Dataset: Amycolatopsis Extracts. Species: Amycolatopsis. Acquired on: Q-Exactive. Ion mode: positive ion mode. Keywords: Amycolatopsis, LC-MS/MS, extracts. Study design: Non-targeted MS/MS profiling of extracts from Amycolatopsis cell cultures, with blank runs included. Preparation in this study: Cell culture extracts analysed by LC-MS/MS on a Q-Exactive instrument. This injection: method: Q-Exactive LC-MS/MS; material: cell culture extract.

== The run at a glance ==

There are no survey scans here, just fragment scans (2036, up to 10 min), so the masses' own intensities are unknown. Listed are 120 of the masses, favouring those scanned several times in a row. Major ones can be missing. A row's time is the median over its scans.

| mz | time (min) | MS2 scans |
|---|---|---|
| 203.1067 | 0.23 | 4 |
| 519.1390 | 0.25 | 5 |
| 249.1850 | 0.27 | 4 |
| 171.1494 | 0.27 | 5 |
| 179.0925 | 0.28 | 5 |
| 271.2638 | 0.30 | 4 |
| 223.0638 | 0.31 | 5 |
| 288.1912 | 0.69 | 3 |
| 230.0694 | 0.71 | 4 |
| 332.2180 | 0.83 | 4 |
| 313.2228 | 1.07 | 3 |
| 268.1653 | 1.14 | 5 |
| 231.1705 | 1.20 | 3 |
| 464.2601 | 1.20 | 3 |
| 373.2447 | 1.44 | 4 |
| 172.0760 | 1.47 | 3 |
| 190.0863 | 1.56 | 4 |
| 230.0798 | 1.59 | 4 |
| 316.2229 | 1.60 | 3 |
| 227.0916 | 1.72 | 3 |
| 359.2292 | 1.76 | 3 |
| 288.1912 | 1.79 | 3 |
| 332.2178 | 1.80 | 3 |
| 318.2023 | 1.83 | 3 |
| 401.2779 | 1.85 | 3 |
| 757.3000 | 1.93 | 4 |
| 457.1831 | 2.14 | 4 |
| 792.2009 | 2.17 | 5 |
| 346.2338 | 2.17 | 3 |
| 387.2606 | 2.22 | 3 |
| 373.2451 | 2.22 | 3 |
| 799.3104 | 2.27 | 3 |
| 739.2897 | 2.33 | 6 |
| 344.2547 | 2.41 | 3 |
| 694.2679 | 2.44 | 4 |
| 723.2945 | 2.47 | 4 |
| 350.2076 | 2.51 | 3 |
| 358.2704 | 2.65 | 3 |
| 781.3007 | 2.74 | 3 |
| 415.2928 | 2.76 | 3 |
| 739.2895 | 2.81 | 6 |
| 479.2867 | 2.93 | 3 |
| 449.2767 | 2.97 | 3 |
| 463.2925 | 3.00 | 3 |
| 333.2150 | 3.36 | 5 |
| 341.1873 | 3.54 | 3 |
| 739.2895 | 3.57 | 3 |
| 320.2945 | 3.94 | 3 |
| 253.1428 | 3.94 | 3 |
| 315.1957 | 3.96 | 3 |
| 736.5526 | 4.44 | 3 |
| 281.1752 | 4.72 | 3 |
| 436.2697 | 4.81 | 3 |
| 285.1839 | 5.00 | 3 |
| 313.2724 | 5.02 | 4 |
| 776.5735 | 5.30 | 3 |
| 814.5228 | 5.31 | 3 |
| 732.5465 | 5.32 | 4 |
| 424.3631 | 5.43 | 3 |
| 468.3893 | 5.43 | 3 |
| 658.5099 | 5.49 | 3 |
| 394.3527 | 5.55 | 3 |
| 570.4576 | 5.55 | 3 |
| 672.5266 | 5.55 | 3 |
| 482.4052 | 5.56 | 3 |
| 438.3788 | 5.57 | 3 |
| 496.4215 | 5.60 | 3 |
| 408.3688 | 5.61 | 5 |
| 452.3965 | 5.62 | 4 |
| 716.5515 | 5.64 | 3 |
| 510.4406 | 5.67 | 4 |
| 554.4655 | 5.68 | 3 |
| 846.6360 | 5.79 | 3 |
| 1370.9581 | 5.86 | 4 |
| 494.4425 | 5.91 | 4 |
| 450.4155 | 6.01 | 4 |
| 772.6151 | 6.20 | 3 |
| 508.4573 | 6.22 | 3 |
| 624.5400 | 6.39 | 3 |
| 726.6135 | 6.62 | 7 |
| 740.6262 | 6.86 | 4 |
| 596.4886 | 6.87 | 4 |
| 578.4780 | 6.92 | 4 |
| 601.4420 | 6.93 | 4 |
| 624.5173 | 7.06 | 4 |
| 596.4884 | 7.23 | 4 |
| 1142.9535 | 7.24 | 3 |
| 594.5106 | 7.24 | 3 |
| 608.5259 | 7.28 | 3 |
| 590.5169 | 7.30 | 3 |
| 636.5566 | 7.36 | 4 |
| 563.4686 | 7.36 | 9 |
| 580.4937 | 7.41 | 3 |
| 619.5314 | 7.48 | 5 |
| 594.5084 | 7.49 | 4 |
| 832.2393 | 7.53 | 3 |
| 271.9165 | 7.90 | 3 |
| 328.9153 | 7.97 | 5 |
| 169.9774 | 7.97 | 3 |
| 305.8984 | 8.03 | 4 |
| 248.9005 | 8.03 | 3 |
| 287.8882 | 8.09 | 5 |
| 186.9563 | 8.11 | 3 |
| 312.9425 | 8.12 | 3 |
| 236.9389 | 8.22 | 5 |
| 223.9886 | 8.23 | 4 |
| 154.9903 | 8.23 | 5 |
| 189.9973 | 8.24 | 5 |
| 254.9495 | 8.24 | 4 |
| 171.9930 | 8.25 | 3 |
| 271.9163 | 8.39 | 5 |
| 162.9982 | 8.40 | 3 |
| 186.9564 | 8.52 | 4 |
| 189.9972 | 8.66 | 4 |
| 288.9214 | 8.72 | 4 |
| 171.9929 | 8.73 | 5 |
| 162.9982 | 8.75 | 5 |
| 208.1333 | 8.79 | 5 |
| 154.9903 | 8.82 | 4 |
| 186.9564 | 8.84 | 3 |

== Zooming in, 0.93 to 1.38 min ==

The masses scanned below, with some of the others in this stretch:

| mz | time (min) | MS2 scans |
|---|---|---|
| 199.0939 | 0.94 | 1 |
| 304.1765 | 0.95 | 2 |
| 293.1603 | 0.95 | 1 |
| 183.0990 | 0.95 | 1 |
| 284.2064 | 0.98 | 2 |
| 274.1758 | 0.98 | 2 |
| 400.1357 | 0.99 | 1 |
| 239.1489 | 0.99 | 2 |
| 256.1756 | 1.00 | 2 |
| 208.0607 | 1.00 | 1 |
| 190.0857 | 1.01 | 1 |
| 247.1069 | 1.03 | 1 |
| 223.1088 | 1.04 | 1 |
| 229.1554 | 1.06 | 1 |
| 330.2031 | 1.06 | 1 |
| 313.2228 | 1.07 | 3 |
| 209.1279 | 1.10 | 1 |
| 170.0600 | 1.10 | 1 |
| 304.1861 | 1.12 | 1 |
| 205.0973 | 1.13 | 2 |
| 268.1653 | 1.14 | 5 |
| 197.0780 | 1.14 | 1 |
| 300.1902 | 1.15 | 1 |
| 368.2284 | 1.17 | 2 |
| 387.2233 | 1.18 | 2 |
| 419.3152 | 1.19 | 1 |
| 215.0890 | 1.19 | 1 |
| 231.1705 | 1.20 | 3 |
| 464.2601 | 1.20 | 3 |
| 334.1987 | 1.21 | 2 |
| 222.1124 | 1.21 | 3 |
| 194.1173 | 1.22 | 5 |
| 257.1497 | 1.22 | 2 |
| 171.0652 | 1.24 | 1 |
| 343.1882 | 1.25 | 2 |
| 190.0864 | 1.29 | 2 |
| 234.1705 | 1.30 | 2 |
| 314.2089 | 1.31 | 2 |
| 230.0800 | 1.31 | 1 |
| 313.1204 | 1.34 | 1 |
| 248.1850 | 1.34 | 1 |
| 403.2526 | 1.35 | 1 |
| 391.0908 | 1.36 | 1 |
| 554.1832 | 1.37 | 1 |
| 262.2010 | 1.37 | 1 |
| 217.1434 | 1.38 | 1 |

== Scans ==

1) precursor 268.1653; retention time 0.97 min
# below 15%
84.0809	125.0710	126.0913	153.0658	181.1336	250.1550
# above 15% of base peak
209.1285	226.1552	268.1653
The ion is C13H22N3O3+. Estimated probability 1.00. Class: Carboxylic acids and derivatives.
Peak assignments:
- 125.0710 = C6H9N2O+
- 181.1336 = C10H17N2O+ (C3H5NO2 lost)
- 209.1285 = C11H17N2O2+ (C2H5NO lost)
- 226.1552 = C11H20N3O2+ (C2H2O lost)
- 268.1653 = C13H22N3O3+ (precursor)

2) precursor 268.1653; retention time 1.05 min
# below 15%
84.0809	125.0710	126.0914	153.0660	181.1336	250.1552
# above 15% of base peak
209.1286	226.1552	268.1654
The ion is C13H22N3O3+. Estimated probability 1.00. Class: Carboxylic acids and derivatives.
Peak assignments:
- 125.0710 = C6H9N2O+
- 181.1336 = C10H17N2O+ (C3H5NO2 lost)
- 209.1286 = C11H17N2O2+ (C2H5NO lost)
- 226.1552 = C11H20N3O2+ (C2H2O lost)
- 268.1654 = C13H22N3O3+ (precursor)

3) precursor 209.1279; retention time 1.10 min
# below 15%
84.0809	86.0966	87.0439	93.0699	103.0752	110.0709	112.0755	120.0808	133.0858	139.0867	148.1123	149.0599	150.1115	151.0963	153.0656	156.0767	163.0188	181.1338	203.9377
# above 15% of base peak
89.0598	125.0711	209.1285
The ion is C11H17N2O2+. Estimated probability 0.98.
Peak assignments:
- 84.0809 = C5H10N+
- 87.0439 = C4H7O2+
- 103.0752 = C5H11O2+
- 120.0808 = C8H10N+ (C3H7NO2 lost)
- 125.0711 = C6H9N2O+ (C5H8O lost)
- 149.0599 = C9H9O2+ (C2H8N2 lost)
- 153.0656 = C7H9N2O2+ (C4H8 lost)
- 181.1338 = C10H17N2O+ (CO lost)
- 209.1285 = C11H17N2O2+ (precursor)

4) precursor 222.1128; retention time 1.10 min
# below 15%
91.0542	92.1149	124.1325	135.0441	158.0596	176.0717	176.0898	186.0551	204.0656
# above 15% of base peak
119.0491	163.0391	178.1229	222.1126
The ion is C12H16NO3+. Estimated probability 1.00.
Peak assignments:
- 91.0542 = C7H7+
- 119.0491 = C8H7O+
- 135.0441 = C8H7O2+ (C4H9NO lost)
- 158.0596 = C10H8NO+
- 163.0391 = C9H7O3+ (C3H9N lost)
- 176.0717 = C10H10NO2+ (C2H6O lost)
- 178.1229 = C11H16NO+ (CO2 lost)
- 222.1126 = C12H16NO3+ (precursor)

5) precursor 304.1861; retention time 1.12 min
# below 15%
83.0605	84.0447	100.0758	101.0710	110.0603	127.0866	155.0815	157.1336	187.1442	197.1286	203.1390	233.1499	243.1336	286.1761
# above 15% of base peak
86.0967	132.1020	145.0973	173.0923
Likely formula C13H25N3O5 ([M+H]+, ion C13H26N3O5+). Estimated probability 0.98. Class: Polypeptides.
Peak assignments:
- 86.0967 = C5H12N+
- 100.0758 = C5H10NO+
- 101.0710 = C4H9N2O+
- 110.0603 = C6H8NO+
- 127.0866 = C6H11N2O+
- 132.1020 = C6H14NO2+
- 145.0973 = C6H13N2O2+
- 173.0923 = C7H13N2O3+
- 203.1390 = C9H19N2O3+
- 233.1499 = C10H21N2O4+ (C3H5NO lost)
Candidates for C13H25N3O5 [M+H]+, with the chance of each:
- Ala-Thr-Leu, CC(C)CC(NC(=O)C(NC(=O)C(C)N)C(C)O)C(=O)O: 0.11
- Thr-Ala-Leu, CC(C)CC(NC(=O)C(C)NC(=O)C(N)C(C)O)C(=O)O: 0.06
- Ala-Thr-Ile, CCC(C)C(NC(=O)C(NC(=O)C(C)N)C(C)O)C(=O)O: 0.04
- something else: 0.79

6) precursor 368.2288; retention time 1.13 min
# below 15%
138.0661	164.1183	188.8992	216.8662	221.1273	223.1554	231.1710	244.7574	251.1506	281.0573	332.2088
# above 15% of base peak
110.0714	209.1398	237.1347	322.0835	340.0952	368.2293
Likely formula C17H29N5O4 ([M+H]+, ion C17H30N5O4+). Estimated probability 0.94.
Peak assignments:
- 110.0714 = C5H8N3+
- 138.0661 = C6H8N3O+
- 164.1183 = C9H14N3+
- 209.1398 = C10H17N4O+
- 223.1554 = C11H19N4O+
- 237.1347 = C11H17N4O2+
- 251.1506 = C12H19N4O2+
- 332.2088 = C17H26N5O2+ (2 H2O lost)
- 368.2293 = C17H30N5O4+ (precursor)
Candidates for C17H29N5O4 [M+H]+, with the chance of each:
- CCC(C)C(NC(=O)C(NC(=O)C(N)Cc1cnc[nH]1)C(C)C)C(=O)O: 0.17
- CC(C)CC(NC(=O)C(NC(=O)C(N)Cc1cnc[nH]1)C(C)C)C(=O)O: 0.06
- something else: 0.77

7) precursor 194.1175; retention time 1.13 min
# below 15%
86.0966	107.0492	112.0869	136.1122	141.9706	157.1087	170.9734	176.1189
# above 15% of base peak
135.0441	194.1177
The ion is C11H16NO2+. Estimated probability 0.99.
Peak assignments:
- 86.0966 = C5H12N+
- 107.0492 = C7H7O+ (C4H9NO lost)
- 135.0441 = C8H7O2+ (C3H9N lost)
- 136.1122 = C9H14N+ (C2H2O2 lost)
- 194.1177 = C11H16NO2+ (precursor)
Candidates for C11H16NO2 [M]+, with the chance of each:
- (4-carboxyphenyl)methyl-trimethylazanium, C[N+](C)(C)Cc1ccc(C(=O)O)cc1: 0.15
- C[N+](C)(C)CC(=O)c1ccc(O)cc1 (in silico): 0.07
- something else: 0.78

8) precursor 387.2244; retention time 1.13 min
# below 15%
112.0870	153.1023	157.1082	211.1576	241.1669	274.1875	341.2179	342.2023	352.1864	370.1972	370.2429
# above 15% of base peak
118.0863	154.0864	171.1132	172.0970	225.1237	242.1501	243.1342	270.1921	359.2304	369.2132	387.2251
Likely formula C17H30N4O6 ([M+H]+, ion C17H31N4O6+). Estimated probability 0.85.
Peak assignments:
- 112.0870 = C5H10N3+
- 118.0863 = C5H12NO2+
- 153.1023 = C8H13N2O+
- 154.0864 = C8H12NO2+
- 157.1082 = C6H13N4O+
- 171.1132 = C8H15N2O2+
- 172.0970 = C8H14NO3+
- 225.1237 = C11H17N2O3+
- 241.1669 = C11H21N4O2+
- 242.1501 = C11H20N3O3+
- 243.1342 = C11H19N2O4+
- 341.2179 = C16H29N4O4+ (CH2O2 lost)
- 342.2023 = C16H28N3O5+ (CH3NO lost)
- 352.1864 = C17H26N3O5+ (H2O + NH3 lost)
- 359.2304 = C16H31N4O5+ (CO lost)
- 369.2132 = C17H29N4O5+ (H2O lost)
- 370.1972 = C17H28N3O6+ (NH3 lost)
- 387.2251 = C17H31N4O6+ (precursor)

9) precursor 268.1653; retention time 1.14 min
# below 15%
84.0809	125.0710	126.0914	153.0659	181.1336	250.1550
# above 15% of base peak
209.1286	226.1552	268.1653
The ion is C13H22N3O3+. Estimated probability 1.00. Class: Carboxylic acids and derivatives.
Peak assignments:
- 125.0710 = C6H9N2O+
- 181.1336 = C10H17N2O+ (C3H5NO2 lost)
- 209.1286 = C11H17N2O2+ (C2H5NO lost)
- 226.1552 = C11H20N3O2+ (C2H2O lost)
- 268.1653 = C13H22N3O3+ (precursor)

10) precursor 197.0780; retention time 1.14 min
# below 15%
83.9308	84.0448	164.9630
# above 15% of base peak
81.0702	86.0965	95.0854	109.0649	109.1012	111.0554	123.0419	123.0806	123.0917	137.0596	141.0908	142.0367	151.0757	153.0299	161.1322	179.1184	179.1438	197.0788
Low-mass fragments fit 153.0299 C6H5N2O3+, 123.0917 C7H11N2+, 95.0854 C7H11+, 81.0702 C6H9+. No confident formula. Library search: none.

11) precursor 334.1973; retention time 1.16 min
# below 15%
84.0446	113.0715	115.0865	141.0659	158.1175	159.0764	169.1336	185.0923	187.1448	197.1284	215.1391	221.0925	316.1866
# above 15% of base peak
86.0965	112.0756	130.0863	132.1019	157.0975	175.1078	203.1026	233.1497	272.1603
Likely formula C14H27N3O6 ([M+H]+, ion C14H28N3O6+). Estimated probability 0.99.
Peak assignments:
- 84.0446 = C4H6NO+
- 86.0965 = C5H12N+
- 112.0756 = C6H10NO+
- 130.0863 = C6H12NO2+
- 132.1019 = C6H14NO2+
- 157.0975 = C7H13N2O2+
- 158.1175 = C8H16NO2+
- 159.0764 = C6H11N2O3+
- 175.1078 = C7H15N2O3+
- 185.0923 = C8H13N2O3+
- 187.1448 = C9H19N2O2+
- 203.1026 = C8H15N2O4+
- 215.1391 = C10H19N2O3+
- 233.1497 = C10H21N2O4+
- 272.1603 = C12H22N3O4+ (C2H6O2 lost)
- 316.1866 = C14H26N3O5+ (H2O lost)

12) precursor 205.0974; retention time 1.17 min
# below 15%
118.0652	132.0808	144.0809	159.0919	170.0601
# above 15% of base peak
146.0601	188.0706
Putatively Tryptophan (C11H12N2O2, [M+H]+): NC(Cc1c[nH]c2ccccc12)C(=O)O Ambiguous: O=C(O)CNCc1c[nH]c2ccccc12 fits too. Belongs to Organoheterocyclic compounds / Indoles and derivatives.
Peak assignments:
- 118.0652 = C8H8N+ (C3H5NO2 lost)
- 132.0808 = C9H10N+ (C2H3NO2 lost)
- 144.0809 = C10H10N+ (CH3NO2 lost)
- 146.0601 = C9H8NO+ (C2H5NO lost)
- 159.0919 = C10H11N2+ (CH2O2 lost)
- 170.0601 = C11H8NO+ (H2O + NH3 lost)
- 188.0706 = C11H10NO2+ (NH3 lost)

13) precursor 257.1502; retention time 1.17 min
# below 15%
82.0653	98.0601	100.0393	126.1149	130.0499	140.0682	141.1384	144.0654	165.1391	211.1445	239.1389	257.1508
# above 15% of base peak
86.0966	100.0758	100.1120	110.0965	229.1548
The ion is C12H21N2O4+. Estimated probability 0.98.
Peak assignments:
- 82.0653 = C5H8N+
- 86.0966 = C5H12N+
- 100.0758 = C5H10NO+
- 100.1120 = C6H14N+
- 110.0965 = C7H12N+
- 130.0499 = C5H8NO3+
- 211.1445 = C11H19N2O2+ (CH2O2 lost)
- 229.1548 = C11H21N2O3+ (CO lost)
- 239.1389 = C12H19N2O3+ (H2O lost)
- 257.1508 = C12H21N2O4+ (precursor)

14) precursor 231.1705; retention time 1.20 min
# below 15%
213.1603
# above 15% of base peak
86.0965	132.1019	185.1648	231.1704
Likely formula C11H22N2O3 ([M+H]+, ion C11H23N2O3+). Estimated probability 0.99. Class: Carboxylic acids and derivatives.
Peak assignments:
- 86.0965 = C5H12N+
- 132.1019 = C6H14NO2+ (C5H9NO lost)
- 185.1648 = C10H21N2O+ (CH2O2 lost)
- 231.1704 = C11H23N2O3+ (precursor)
Candidates for C11H22N2O3 [M+H]+, with the chance of each:
- Valylleucine, CC(C)CC(NC(=O)C(N)C(C)C)C(=O)O: 0.25
- ValylIsoleucine, CCC(C)C(NC(=O)C(N)C(C)C)C(=O)O: 0.17
- something else: 0.58

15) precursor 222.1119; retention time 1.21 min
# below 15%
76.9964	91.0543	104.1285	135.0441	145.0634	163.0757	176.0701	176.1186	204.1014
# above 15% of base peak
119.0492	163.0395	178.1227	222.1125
Likely formula C12H15NO3 ([M+H]+, ion C12H16NO3+). Estimated probability 0.84.
Peak assignments:
- 91.0543 = C7H7+
- 119.0492 = C8H7O+
- 135.0441 = C8H7O2+ (C4H9NO lost)
- 163.0395 = C9H7O3+ (C3H9N lost)
- 163.0757 = C10H11O2+ (C2H5NO lost)
- 176.0701 = C10H10NO2+ (C2H6O lost)
- 178.1227 = C11H16NO+ (CO2 lost)
- 204.1014 = C12H14NO2+ (H2O lost)
- 222.1125 = C12H16NO3+ (precursor)

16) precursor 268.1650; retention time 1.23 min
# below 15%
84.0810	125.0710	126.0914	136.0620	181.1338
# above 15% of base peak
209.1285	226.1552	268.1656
Likely formula C13H21N3O3 ([M+H]+, ion C13H22N3O3+). Estimated probability 0.95.
Peak assignments:
- 84.0810 = C5H10N+
- 125.0710 = C6H9N2O+
- 126.0914 = C7H12NO+
- 209.1285 = C11H17N2O2+ (C2H5NO lost)
- 226.1552 = C11H20N3O2+ (C2H2O lost)
- 268.1656 = C13H22N3O3+ (precursor)
Candidates for C13H21N3O3 [M+H]+, with the chance of each:
- CC(=O)NCCCCC1NC(=O)C2CCCN2C1=O (in silico): 0.21
- something else: 0.79

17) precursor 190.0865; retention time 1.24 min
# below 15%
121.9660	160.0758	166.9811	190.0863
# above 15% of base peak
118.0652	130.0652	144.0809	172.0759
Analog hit: Indolelactic acid | O=C(O)C(O)Cc1c[nH]c2ccccc12 | [M+H]+ | delta -15.9949 | -O. Formula C11H11NO2, [M+H]+. The link is tentative.
Peak assignments:
- 118.0652 = C8H8N+ (C3H4O2 lost)
- 130.0652 = C9H8N+ (C2H4O2 lost)
- 144.0809 = C10H10N+ (CH2O2 lost)
- 160.0758 = C10H10NO+ (CH2O lost)
- 172.0759 = C11H10NO+ (H2O lost)
- 190.0863 = C11H12NO2+ (precursor)

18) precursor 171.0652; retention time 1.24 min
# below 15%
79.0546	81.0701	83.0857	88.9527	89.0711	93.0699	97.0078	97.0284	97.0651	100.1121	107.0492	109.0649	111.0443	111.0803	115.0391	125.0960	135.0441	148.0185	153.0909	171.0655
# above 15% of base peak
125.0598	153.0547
Likely formula C8H10O4 ([M+H]+, ion C8H11O4+). Estimated probability 0.77.
Peak assignments:
- 79.0546 = C6H7+ (C2H4O4 lost)
- 97.0284 = C5H5O2+ (C3H6O2 lost)
- 97.0651 = C6H9O+ (C2H2O3 lost)
- 107.0492 = C7H7O+ (CH2O2 + H2O lost)
- 109.0649 = C7H9O+ (CH2O3 lost)
- 111.0443 = C6H7O2+ (C2H4O2 lost)
- 115.0391 = C5H7O3+ (C3H4O lost)
- 125.0598 = C7H9O2+ (CH2O2 lost)
- 135.0441 = C8H7O2+ (2 H2O lost)
- 153.0547 = C8H9O3+ (H2O lost)
- 171.0655 = C8H11O4+ (precursor)

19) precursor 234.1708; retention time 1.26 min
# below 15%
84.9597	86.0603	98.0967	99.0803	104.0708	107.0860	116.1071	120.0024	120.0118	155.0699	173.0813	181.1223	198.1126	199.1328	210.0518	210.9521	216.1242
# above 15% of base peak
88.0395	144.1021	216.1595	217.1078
Likely formula C11H23NO4 ([M+H]+, ion C11H24NO4+). Estimated probability 0.94.
Peak assignments:
- 86.0603 = C4H8NO+
- 88.0395 = C3H6NO2+
- 98.0967 = C6H12N+
- 99.0803 = C6H11O+
- 104.0708 = C4H10NO2+
- 116.1071 = C6H14NO+
- 144.1021 = C7H14NO2+ (C4H10O2 lost)
- 181.1223 = C11H17O2+ (2 H2O + NH3 lost)
- 199.1328 = C11H19O3+ (H2O + NH3 lost)
- 216.1595 = C11H22NO3+ (H2O lost)
Candidates for C11H23NO4 [M+H]+, with the chance of each:
- CC(C)CC(NCC(O)C(C)(C)O)C(=O)O (in silico): 0.20
- something else: 0.80

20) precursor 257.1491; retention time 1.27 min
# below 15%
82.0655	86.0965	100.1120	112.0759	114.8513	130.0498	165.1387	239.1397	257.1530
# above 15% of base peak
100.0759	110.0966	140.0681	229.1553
Likely formula C12H20N2O4 ([M+H]+, ion C12H21N2O4+). Estimated probability 0.73. Class: Carboxylic acids and derivatives.
Peak assignments:
- 82.0655 = C5H8N+
- 86.0965 = C5H12N+
- 100.0759 = C5H10NO+
- 100.1120 = C6H14N+
- 110.0966 = C7H12N+
- 112.0759 = C6H10NO+
- 130.0498 = C5H8NO3+
- 165.1387 = C10H17N2+ (C2H4O4 lost)
- 229.1553 = C11H21N2O3+ (CO lost)
- 239.1397 = C12H19N2O3+ (H2O lost)

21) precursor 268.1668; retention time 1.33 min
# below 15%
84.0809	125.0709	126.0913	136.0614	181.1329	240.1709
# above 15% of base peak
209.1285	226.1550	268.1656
Likely formula C13H21N3O3 ([M+H]+, ion C13H22N3O3+). Estimated probability 0.94.
Peak assignments:
- 84.0809 = C5H10N+
- 125.0709 = C6H9N2O+
- 126.0913 = C7H12NO+
- 209.1285 = C11H17N2O2+ (C2H5NO lost)
- 226.1550 = C11H20N3O2+ (C2H2O lost)
- 240.1709 = C12H22N3O2+ (CO lost)
- 268.1656 = C13H22N3O3+ (precursor)
Candidates for C13H21N3O3 [M+H]+, with the chance of each:
- CC(=O)NCCCCC1NC(=O)C2CCCN2C1=O (in silico): 0.21
- something else: 0.79

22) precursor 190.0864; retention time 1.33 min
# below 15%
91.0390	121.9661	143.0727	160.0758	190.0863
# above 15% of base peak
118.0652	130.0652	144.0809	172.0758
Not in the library, but it fragments like Indolelactic acid (O=C(O)C(O)Cc1c[nH]c2ccccc12) offset by -15.9949 = -O. So [M+H]+ of C11H11NO2. The link is tentative.
Peak assignments:
- 118.0652 = C8H8N+ (C3H4O2 lost)
- 130.0652 = C9H8N+ (C2H4O2 lost)
- 144.0809 = C10H10N+ (CH2O2 lost)
- 160.0758 = C10H10NO+ (CH2O lost)
- 172.0758 = C11H10NO+ (H2O lost)
- 190.0863 = C11H12NO2+ (precursor)

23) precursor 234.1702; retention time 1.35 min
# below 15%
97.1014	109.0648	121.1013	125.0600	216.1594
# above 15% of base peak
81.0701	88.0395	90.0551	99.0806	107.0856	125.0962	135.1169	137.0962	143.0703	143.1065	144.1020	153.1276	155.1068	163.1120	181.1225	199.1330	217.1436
The ion is C11H24NO4+. Estimated probability 1.00.
Peak assignments:
- 81.0701 = C6H9+
- 97.1014 = C7H13+
- 99.0806 = C6H11O+
- 107.0856 = C8H11+
- 109.0648 = C7H9O+
- 121.1013 = C9H13+
- 125.0600 = C7H9O2+
- 125.0962 = C8H13O+
- 135.1169 = C10H15+
- 137.0962 = C9H13O+
- 143.1065 = C8H15O2+ (C3H9NO2 lost)
- 153.1276 = C10H17O+
- 155.1068 = C9H15O2+
- 163.1120 = C11H15O+
- 181.1225 = C11H17O2+ (2 H2O + NH3 lost)
- 199.1330 = C11H19O3+ (H2O + NH3 lost)
- 216.1594 = C11H22NO3+ (H2O lost)
- 217.1436 = C11H21O4+ (NH3 lost)

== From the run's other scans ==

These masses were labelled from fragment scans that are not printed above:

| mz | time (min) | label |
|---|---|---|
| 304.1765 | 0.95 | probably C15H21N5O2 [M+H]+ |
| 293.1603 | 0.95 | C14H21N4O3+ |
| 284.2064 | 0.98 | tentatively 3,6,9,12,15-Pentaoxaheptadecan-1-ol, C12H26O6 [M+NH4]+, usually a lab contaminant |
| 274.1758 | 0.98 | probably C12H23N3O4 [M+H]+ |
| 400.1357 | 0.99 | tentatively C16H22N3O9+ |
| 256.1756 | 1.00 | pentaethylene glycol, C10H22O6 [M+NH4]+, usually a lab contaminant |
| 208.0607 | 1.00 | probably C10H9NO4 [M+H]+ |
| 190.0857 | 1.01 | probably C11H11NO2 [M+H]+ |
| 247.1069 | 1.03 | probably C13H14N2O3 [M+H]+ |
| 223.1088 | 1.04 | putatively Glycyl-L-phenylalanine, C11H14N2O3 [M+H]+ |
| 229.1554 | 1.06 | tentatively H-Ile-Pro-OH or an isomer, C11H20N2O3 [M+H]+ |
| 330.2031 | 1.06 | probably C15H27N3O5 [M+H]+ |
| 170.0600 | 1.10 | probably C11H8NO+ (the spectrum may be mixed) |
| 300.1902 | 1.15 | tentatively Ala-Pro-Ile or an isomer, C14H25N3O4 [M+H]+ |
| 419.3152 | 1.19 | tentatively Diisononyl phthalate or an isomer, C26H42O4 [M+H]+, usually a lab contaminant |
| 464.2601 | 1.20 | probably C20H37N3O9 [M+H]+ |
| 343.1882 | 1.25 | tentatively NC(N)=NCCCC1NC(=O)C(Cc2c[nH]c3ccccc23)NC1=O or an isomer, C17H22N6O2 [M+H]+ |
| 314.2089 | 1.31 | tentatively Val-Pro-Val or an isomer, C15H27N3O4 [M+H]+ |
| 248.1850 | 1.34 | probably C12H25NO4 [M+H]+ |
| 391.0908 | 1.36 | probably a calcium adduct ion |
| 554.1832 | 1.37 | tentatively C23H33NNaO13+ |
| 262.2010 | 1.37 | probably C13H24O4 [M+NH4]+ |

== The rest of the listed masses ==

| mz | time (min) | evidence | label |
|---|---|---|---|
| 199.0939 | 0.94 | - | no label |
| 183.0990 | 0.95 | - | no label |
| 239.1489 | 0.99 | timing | probably [M+H]+ of the molecule that gives 256.1756 (pentaethylene glycol), usually a lab contaminant |
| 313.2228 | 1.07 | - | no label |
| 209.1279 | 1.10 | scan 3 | C11H17N2O2+ |
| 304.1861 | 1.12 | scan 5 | probably C13H25N3O5 [M+H]+ |
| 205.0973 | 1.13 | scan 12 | putatively Tryptophan or an isomer, C11H12N2O2 [M+H]+ |
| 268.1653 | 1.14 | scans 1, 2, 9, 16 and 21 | probably C13H21N3O3 [M+H]+ |
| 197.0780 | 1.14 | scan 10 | no label |
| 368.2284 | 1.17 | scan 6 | probably C17H29N5O4 [M+H]+ |
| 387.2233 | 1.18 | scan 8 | probably C17H30N4O6 [M+H]+ |
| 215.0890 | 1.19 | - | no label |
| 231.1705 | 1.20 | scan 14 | probably C11H22N2O3 [M+H]+ |
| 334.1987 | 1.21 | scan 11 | probably C14H27N3O6 [M+H]+ |
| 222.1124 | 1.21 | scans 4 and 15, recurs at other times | probably C12H15NO3 [M+H]+ (perhaps background, or a peak's tail) |
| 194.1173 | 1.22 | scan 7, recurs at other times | C11H16NO2+ (perhaps background, or a peak's tail) |
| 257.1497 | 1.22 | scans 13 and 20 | probably C12H20N2O4 [M+H]+ |
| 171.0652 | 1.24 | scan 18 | probably C8H10O4 [M+H]+ |
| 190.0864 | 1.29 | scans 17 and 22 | probably C11H11NO2 [M+H]+ |
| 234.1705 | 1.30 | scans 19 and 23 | probably C11H23NO4 [M+H]+ |
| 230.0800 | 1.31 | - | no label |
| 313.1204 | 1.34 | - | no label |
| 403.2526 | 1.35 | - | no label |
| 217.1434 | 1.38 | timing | probably [M+H-NH3]+ of the molecule that gives 234.1705 (C11H23NO4) |

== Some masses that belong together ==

- At 1.00 min, 2 masses probably come from one molecule, pentaethylene glycol (C10H22O6), usually a lab contaminant: 256.1756 [M+NH4]+ and 239.1489 [M+H]+.
- At 1.30 min, 2 masses probably come from one molecule, C11H23NO4: 234.1705 [M+H]+ and 217.1434 [M+H-NH3]+.